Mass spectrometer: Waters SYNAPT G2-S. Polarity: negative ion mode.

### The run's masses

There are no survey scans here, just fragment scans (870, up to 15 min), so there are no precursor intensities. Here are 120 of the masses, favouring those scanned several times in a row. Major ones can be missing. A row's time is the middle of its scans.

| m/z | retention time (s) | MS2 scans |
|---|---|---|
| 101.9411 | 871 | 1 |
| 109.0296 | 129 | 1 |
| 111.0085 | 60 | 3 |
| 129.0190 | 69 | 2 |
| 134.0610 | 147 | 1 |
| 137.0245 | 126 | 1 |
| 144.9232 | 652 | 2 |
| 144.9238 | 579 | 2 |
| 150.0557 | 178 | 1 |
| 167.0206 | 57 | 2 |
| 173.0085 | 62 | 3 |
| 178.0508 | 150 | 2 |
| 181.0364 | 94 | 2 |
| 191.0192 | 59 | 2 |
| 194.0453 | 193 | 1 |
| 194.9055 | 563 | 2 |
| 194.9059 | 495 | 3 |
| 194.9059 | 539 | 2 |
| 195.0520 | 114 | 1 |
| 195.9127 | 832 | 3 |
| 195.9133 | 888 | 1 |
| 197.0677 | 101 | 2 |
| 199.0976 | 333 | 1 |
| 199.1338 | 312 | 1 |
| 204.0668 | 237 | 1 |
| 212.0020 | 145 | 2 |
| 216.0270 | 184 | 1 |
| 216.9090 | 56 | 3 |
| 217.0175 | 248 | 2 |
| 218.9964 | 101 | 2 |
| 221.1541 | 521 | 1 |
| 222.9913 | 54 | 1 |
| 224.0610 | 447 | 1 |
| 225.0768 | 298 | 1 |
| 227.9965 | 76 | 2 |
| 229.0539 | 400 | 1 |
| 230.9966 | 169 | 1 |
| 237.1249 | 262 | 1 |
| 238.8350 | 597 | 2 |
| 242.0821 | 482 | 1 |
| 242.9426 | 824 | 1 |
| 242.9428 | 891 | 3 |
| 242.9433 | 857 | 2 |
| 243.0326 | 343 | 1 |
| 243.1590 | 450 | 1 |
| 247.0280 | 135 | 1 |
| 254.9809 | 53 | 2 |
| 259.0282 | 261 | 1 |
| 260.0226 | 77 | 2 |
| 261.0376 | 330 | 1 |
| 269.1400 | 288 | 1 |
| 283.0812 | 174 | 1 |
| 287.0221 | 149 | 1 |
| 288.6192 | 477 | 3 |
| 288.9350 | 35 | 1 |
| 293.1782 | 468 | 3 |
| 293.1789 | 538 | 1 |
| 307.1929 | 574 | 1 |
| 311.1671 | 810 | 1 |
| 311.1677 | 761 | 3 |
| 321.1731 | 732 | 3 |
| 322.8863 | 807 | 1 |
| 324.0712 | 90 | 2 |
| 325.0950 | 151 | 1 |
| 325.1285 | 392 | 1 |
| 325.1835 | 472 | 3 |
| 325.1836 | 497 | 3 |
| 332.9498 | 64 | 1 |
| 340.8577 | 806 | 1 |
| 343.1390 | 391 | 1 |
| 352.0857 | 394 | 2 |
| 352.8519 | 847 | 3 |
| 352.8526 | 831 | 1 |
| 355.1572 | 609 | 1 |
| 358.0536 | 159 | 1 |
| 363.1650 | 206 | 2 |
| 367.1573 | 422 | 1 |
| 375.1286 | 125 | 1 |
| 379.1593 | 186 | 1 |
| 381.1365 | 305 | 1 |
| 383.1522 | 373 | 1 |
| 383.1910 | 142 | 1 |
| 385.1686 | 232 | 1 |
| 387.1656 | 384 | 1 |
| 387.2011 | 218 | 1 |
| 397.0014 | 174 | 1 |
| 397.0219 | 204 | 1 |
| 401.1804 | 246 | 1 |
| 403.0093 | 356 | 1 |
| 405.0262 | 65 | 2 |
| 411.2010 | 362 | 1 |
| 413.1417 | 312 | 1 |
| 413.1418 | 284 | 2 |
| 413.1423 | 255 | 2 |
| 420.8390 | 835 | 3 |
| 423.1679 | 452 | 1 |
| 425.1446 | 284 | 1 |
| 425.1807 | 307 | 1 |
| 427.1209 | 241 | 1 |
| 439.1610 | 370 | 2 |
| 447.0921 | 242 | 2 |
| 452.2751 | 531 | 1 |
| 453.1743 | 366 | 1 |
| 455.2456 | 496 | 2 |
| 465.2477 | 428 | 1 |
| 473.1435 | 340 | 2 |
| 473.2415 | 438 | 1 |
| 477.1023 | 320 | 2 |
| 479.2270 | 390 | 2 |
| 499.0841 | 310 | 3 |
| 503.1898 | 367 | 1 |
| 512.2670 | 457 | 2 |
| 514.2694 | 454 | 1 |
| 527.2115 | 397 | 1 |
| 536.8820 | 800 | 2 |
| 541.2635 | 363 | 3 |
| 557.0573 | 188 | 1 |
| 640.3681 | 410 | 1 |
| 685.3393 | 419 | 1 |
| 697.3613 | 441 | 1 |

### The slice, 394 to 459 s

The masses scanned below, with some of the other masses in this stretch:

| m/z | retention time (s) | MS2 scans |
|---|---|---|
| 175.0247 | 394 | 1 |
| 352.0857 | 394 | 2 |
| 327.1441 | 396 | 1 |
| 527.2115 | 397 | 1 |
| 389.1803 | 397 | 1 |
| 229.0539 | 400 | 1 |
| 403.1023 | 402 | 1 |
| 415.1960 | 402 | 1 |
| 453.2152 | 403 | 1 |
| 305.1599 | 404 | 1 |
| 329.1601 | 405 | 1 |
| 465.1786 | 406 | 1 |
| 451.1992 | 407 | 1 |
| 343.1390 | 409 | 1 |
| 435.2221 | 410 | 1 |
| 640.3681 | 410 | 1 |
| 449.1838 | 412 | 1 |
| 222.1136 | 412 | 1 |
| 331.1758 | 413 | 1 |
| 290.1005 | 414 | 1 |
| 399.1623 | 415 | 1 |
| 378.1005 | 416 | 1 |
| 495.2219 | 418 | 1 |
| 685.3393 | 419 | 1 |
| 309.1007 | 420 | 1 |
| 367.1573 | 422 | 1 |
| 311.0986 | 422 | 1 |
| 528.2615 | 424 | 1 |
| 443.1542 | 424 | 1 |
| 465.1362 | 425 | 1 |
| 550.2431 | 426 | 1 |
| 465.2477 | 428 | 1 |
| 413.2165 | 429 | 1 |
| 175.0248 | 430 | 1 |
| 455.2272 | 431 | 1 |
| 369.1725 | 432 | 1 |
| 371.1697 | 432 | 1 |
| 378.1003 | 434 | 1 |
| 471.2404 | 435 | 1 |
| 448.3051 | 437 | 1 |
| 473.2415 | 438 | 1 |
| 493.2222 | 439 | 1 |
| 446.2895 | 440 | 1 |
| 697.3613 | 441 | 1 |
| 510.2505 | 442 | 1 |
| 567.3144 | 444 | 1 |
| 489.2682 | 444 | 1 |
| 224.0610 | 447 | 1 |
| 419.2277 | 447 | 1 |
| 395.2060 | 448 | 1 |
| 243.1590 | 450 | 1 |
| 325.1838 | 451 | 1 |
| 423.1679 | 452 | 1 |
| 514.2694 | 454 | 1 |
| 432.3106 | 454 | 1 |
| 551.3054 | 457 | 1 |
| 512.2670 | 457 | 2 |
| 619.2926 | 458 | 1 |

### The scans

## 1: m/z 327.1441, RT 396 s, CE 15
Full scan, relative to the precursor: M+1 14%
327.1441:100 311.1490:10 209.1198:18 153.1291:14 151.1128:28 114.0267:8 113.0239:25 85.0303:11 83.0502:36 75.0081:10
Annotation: Best ion formula, uncertain: C16H23O7-.
Peak assignments: 75.0081 C2H3O3-; 83.0502 C5H7O-; 85.0303 C4H5O2-; 113.0239 C5H5O3-; 151.1128 C10H15O-; 153.1291 C10H17O-; 209.1198 C12H17O3-; 327.1441 precursor

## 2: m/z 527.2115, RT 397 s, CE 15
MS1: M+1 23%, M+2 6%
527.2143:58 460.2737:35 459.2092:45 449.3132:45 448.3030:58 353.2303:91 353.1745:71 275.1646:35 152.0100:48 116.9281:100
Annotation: Best ion formula, uncertain: C25H35O12-. Another ion of the same compound would help confirm this. Some main peaks are unassigned, so the spectrum may be mixed.

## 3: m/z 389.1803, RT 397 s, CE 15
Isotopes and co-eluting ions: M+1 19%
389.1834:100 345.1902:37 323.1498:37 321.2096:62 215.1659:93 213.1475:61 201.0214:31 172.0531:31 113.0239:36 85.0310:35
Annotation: Best ion formula, uncertain: C18H29O9-. Another ion of the same compound would help confirm this.

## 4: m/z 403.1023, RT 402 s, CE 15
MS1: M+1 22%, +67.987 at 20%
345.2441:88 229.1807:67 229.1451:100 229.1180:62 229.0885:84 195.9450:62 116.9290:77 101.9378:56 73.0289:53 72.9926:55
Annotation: Unassigned.

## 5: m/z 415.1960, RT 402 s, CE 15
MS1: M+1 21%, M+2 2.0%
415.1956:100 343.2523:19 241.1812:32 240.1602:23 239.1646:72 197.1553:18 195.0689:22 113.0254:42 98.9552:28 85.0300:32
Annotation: Best ion formula, uncertain: C20H31O9-. This scan alone may not settle the call.

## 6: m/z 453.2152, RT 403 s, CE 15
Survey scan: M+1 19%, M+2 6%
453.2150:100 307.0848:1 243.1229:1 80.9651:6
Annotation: Best ion formula, uncertain: C20H37O9S-.
Peak assignments: 80.9651 HO3S-; 307.0848 C12H19O7S-; 453.2150 precursor

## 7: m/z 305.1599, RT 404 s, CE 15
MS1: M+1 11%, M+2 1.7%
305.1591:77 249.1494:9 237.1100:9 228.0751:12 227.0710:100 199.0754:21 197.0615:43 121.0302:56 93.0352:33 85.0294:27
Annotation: Best ion formula, uncertain: C14H25O7-. This scan alone may not settle the call.

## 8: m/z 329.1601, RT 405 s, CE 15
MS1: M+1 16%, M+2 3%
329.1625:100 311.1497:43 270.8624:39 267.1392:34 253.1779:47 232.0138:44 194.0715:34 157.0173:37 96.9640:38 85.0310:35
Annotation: Precursor loses H2O to 311.1497.

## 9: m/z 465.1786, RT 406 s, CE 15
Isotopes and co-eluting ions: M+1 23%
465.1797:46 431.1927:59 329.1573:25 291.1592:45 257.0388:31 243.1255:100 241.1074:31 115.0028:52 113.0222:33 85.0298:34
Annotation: Precursor loses H2S to 431.1927.

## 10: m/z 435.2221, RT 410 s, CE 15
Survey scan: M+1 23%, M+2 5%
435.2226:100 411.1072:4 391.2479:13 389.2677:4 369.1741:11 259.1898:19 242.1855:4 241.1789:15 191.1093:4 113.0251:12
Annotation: Precursor loses C6H8O6 to 259.1898.

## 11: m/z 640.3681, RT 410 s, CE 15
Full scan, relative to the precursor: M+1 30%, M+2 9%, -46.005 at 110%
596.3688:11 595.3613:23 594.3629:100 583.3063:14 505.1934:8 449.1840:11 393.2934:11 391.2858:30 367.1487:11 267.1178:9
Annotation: Ion formula C33H54NO11-; adduct and structure open. Likely class: Steroids and steroid derivatives. This scan alone may not settle the call.
Peak assignments: 267.1178 C21H15-; 391.2858 C24H39O4-; 594.3629 C32H52NO9- loss of CH2O2

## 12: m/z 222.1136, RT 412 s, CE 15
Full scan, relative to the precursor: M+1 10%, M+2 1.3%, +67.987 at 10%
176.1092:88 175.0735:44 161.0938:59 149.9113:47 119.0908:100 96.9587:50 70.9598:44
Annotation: Best ion formula, uncertain: C12H16NO3-. This scan alone may not settle the call. Some main peaks are unassigned, so the spectrum may be mixed.

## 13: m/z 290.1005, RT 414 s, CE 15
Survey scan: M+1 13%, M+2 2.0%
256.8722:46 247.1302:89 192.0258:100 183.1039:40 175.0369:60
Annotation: Best ion formula, uncertain: C13H17NNaO5-. Another ion of the same compound would help confirm this.

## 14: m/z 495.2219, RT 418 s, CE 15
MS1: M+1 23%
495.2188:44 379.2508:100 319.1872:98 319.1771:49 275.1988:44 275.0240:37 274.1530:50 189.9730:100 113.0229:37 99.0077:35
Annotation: Ion formula C25H35O10-; adduct and structure open. This scan alone may not settle the call. Some main peaks are unassigned, so the spectrum may be mixed.

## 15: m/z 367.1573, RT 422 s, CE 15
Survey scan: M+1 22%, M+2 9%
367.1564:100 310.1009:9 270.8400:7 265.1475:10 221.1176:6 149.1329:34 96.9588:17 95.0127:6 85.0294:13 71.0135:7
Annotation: [M-H]- of C19H28O5S; best candidate, uncertain: dehydroepiandrosterone sulfate, CC12CCC3C(CC=C4CC(OS(=O)(=O)O)CCC43C)C1CCC2=O. This scan alone may not settle the call.
Structure candidates for C19H28O5S [M-H]-, most likely first: dehydroepiandrosterone sulfate, CC12CCC3C(CC=C4CC(OS(=O)(=O)O)CCC43C)C1CCC2=O, p=0.52; CC1CC2C(CC=C3CC(OS(=O)(=O)O)CCC32C)C2CCC(=O)C12, p=0.09; none of these, p=0.39
Peak assignments: 71.0135 C3H3O2-; 85.0294 C4H5O2-; 95.0127 C5H3O2-; 96.9588 HO4S-; 149.1329 C11H17-; 221.1176 C13H17O3-; 367.1564 precursor

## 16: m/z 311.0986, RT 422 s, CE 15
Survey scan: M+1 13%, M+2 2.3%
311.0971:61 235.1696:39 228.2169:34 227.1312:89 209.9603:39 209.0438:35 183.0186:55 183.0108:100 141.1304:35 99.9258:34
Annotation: Best ion formula, uncertain: C12H21O7S-. The selected precursor is its M+2 isotope peak.

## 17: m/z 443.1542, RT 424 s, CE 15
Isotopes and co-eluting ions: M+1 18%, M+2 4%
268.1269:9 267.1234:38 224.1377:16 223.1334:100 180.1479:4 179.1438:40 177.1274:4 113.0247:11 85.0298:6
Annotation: Best ion formula, uncertain: C20H27O11-.
Structure candidates for C20H28O11 [M-H]-, most likely first: CC12CCC(C(=O)OC3OC(C(=O)O)C(O)C(O)C3O)C(CCC(=O)O)C1CCC2=O, p=0.38; none of these, p=0.62
Peak assignments: 85.0298 C4H5O2-; 113.0247 C5H5O3-; 179.1438 C12H19O-; 223.1334 C13H19O3-; 267.1234 C14H19O5-

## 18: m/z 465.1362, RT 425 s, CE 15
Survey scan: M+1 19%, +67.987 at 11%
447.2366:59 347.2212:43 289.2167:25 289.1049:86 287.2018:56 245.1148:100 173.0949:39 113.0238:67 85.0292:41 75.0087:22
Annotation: Best ion formula, uncertain: C20H26NaO11-. Another ion of the same compound would help confirm this.
Peak assignments: 75.0087 C2H3O3-; 85.0292 C4H5O2-; 113.0238 C5H5O3-; 173.0949 C10H14NaO-; 245.1148 C13H18NaO3-; 289.1049 C14H18NaO5-

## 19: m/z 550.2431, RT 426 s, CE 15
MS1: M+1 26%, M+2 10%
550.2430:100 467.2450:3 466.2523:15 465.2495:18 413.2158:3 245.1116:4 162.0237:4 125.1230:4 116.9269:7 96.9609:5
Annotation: C26H41NNaO8S-; most likely C26H43NO8S as [M+Na-2H]-. No structure assigned. Likely class: Steroids and steroid derivatives. Another ion of the same compound would help confirm this.
Peak assignments: 96.9609 HO4S-; 162.0237 C5H8NO3S-; 550.2430 precursor

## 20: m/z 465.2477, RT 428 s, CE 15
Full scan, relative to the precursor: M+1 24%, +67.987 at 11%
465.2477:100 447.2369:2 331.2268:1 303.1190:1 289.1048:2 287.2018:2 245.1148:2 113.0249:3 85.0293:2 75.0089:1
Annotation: [M-H]- of C25H38O8; a weak lead is Androsterone glucuronide, CC12CCC3C(CCC4CC(OC5OC(C(=O)O)C(O)C(O)C5O)CCC43C)C1CCC2=O or something close to it. Likely class: Steroids and steroid derivatives.
Peak assignments: 75.0089 C2H3O3-; 85.0293 C4H5O2-; 113.0249 C5H5O3-; 287.2018 C19H27O2-; 331.2268 C21H31O3-; 447.2369 C25H35O7- loss of H2O; 465.2477 precursor

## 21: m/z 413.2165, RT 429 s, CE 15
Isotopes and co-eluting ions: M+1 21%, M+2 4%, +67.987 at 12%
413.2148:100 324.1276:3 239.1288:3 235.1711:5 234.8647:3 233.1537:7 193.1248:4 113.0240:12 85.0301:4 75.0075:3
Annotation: Best ion formula, uncertain: C21H33O8-.
Peak assignments: 75.0075 C2H3O3-; 85.0301 C4H5O2-; 113.0240 C5H5O3-; 193.1248 C12H17O2-; 233.1537 C15H21O2-; 235.1711 C15H23O2-; 239.1288 C13H19O4-; 413.2148 precursor

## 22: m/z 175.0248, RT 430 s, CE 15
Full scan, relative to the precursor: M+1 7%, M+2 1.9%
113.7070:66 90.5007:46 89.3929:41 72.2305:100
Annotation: Best ion formula, uncertain: C6H7O6-. Possibly formed in the source. Some main peaks are unassigned, so the spectrum may be mixed.

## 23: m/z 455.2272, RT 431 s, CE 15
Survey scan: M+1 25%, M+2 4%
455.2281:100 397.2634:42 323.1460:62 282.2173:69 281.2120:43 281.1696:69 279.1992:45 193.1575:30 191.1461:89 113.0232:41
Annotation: No confident match or formula.

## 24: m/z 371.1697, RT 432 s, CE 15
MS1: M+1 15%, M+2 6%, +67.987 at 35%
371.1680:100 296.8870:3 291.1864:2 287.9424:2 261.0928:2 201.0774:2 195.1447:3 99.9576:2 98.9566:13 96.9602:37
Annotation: [M-H]- of C19H30O5S; best candidate, uncertain: epiandrosterone sulfate, CC12CCC3C(CCC4CC(OS(=O)(=O)O)CCC43C)C1CCC2=O. The selected precursor is its M+2 isotope peak.

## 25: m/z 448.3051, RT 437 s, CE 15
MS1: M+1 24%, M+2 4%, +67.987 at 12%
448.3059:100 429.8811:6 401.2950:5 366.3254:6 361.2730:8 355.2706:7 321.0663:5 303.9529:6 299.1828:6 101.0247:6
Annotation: Best ion formula, uncertain: C26H42NO5-. This scan alone may not settle the call.

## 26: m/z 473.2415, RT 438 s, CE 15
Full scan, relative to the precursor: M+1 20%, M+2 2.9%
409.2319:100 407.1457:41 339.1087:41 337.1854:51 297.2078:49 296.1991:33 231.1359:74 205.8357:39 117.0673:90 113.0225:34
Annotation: Precursor loses C6H8O6 to 297.2078.

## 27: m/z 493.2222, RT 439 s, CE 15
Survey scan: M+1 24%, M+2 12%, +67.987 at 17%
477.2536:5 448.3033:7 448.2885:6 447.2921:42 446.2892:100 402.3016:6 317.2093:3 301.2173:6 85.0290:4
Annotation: Ion formula C24H38NaO7S-; adduct and structure open. Another ion of the same compound would help confirm this. Some main peaks are unassigned, so the spectrum may be mixed.

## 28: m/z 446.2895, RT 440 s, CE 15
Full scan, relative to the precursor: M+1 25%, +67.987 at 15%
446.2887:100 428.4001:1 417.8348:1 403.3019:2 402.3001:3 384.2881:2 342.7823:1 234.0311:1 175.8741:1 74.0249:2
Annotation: Best ion formula, uncertain: C26H40NO5-.

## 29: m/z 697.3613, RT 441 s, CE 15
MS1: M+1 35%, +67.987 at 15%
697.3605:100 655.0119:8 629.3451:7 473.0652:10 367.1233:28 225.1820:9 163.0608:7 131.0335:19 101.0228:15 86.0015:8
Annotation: No annotation.

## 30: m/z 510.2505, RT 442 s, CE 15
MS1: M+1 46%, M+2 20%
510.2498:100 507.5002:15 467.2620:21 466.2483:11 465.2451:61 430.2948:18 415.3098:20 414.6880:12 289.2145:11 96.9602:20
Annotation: Best ion formula, uncertain: C26H40NO7S-. This scan alone may not settle the call.

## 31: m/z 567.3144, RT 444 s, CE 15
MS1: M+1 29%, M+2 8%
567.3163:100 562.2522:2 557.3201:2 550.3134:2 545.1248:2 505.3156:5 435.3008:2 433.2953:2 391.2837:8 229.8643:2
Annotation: Best ion formula, uncertain: C30H47O10-. This scan alone may not settle the call.

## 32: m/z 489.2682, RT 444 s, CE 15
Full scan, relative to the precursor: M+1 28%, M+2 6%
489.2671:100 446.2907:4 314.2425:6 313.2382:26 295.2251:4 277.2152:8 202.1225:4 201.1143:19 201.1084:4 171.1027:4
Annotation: C24H41O10-; most likely C24H42O10 as [M-H]-. No structure assigned. This scan alone may not settle the call.
Structure candidates for C24H42O10 [M-H]-, most likely first: 9-Hydroxy-10-O-glucuronoside-12Z-octadecenoate, CCCCCC=CCC(OC1OC(C(=O)O)C(O)C(O)C1O)C(O)CCCCCCCC(=O)O, p=0.07; 10-Hydroxy-octadec-12Z-enoate-9-glucuronide, CCCCCC=CCC(O)C(CCCCCCCC(=O)O)OC1OC(C(=O)O)C(O)C(O)C1O, p=0.07; 12-Hydroxy-13-O-glucuronoside-octadec-9Z-enoate, CCCCCC(O)C(CC=CCCCCCCCC(=O)O)OC1OC(C(=O)O)C(O)C(O)C1O, p=0.04; none of these, p=0.82
Peak assignments: 171.1027 C9H15O3-; 201.1143 C10H17O4-; 277.2152 C18H29O2-; 313.2382 C18H33O4-; 489.2671 precursor

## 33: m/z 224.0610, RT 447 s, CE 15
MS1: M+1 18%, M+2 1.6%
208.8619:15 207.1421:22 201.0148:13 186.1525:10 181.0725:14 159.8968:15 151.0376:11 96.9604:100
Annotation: Reads as multiply charged ion. Another ion of the same compound would help confirm this.

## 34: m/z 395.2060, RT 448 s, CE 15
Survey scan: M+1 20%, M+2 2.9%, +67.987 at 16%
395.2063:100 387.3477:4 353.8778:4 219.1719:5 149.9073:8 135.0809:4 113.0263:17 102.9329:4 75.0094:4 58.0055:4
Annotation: Best ion formula, uncertain: C21H31O7-. This scan alone may not settle the call.

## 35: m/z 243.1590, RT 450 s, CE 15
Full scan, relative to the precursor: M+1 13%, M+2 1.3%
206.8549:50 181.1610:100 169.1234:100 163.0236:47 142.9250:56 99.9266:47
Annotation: Best ion formula, uncertain: C13H23O4-.
Peak assignments: 169.1234 C10H17O2- loss of C3H6O2; 181.1610 C12H21O- loss of CH2O3

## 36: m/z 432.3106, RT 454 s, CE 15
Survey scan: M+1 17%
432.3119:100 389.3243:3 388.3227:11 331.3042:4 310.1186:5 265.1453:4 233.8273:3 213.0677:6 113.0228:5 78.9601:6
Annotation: [M-H]- of C26H43NO4; a weak lead is Glycolithocholic acid, CC(CCC(=O)NCC(=O)O)C1CCC2C3CCC4CC(O)CCC4(C)C3CCC12C or something close to it.

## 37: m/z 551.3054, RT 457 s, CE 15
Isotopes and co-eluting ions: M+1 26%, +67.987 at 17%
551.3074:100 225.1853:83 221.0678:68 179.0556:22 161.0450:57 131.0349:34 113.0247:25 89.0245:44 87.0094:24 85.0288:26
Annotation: No confident match or formula.

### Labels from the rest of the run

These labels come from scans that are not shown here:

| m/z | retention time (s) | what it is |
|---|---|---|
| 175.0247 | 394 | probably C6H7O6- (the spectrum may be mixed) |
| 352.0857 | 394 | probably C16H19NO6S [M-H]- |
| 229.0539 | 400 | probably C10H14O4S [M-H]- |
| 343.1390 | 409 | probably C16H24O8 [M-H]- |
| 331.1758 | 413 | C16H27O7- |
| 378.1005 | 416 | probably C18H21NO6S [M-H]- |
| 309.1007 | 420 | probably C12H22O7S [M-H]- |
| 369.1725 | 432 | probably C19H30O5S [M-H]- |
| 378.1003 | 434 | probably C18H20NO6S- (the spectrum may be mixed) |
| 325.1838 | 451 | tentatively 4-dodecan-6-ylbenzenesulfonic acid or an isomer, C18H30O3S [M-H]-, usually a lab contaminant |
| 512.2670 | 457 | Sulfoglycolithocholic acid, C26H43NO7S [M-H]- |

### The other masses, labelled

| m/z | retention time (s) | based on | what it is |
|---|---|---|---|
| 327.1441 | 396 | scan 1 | tentatively C16H23O7- |
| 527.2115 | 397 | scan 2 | tentatively C25H35O12- (the spectrum may be mixed) |
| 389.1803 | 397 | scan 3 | tentatively C18H29O9- |
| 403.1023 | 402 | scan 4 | unassigned |
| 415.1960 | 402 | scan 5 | tentatively C20H31O9- |
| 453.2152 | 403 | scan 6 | tentatively C20H37O9S- |
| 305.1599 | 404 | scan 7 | tentatively C14H25O7- |
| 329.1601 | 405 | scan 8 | unassigned |
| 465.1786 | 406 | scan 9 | unassigned |
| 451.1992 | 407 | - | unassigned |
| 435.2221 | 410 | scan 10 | unassigned |
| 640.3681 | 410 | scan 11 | probably C33H54NO11- |
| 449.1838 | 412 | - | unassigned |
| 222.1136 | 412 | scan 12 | tentatively C12H16NO3- (the spectrum may be mixed) |
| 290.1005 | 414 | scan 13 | tentatively C13H17NNaO5- |
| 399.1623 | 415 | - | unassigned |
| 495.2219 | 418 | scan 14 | probably C25H35O10- (the spectrum may be mixed) |
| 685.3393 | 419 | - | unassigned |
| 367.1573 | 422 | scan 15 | tentatively dehydroepiandrosterone sulfate, C19H28O5S [M-H]- |
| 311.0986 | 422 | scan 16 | perhaps an isotope peak of C12H21O7S- |
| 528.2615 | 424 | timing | probably [M-H]- of the molecule that gives 550.2431 (C26H43NO8S) |
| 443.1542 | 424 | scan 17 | tentatively C20H27O11- |
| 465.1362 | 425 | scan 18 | tentatively C20H26NaO11- |
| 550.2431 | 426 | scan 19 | probably C26H43NO8S [M+Na-2H]- |
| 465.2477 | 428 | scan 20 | tentatively Androsterone glucuronide or an isomer, C25H38O8 [M-H]- |
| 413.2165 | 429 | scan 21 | tentatively C21H33O8- |
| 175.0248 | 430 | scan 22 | tentatively C6H7O6- (the spectrum may be mixed) |
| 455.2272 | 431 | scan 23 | unassigned |
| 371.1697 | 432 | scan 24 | perhaps an isotope peak of C19H29O5S- |
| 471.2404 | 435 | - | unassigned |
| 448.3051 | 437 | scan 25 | tentatively C26H42NO5- |
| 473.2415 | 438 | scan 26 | unassigned |
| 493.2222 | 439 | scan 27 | probably C24H38NaO7S- (the spectrum may be mixed) |
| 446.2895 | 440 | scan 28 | tentatively C26H40NO5- |
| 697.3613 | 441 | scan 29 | unassigned |
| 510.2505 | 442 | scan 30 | tentatively C26H40NO7S- |
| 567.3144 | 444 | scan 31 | tentatively C30H47O10- |
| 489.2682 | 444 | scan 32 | probably C24H42O10 [M-H]- |
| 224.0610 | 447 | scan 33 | probably a multiply charged ion |
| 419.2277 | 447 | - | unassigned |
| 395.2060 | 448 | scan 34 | tentatively C21H31O7- |
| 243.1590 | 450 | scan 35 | tentatively C13H23O4- |
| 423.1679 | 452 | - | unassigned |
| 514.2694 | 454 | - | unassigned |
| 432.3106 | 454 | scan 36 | tentatively Glycolithocholic acid or an isomer, C26H43NO4 [M-H]- |
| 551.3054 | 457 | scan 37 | unassigned |
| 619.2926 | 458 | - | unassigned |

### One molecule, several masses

- At 426 s, 2 masses probably come from one molecule, C26H43NO8S: 550.2431 [M+Na-2H]- and 528.2615 [M-H]-.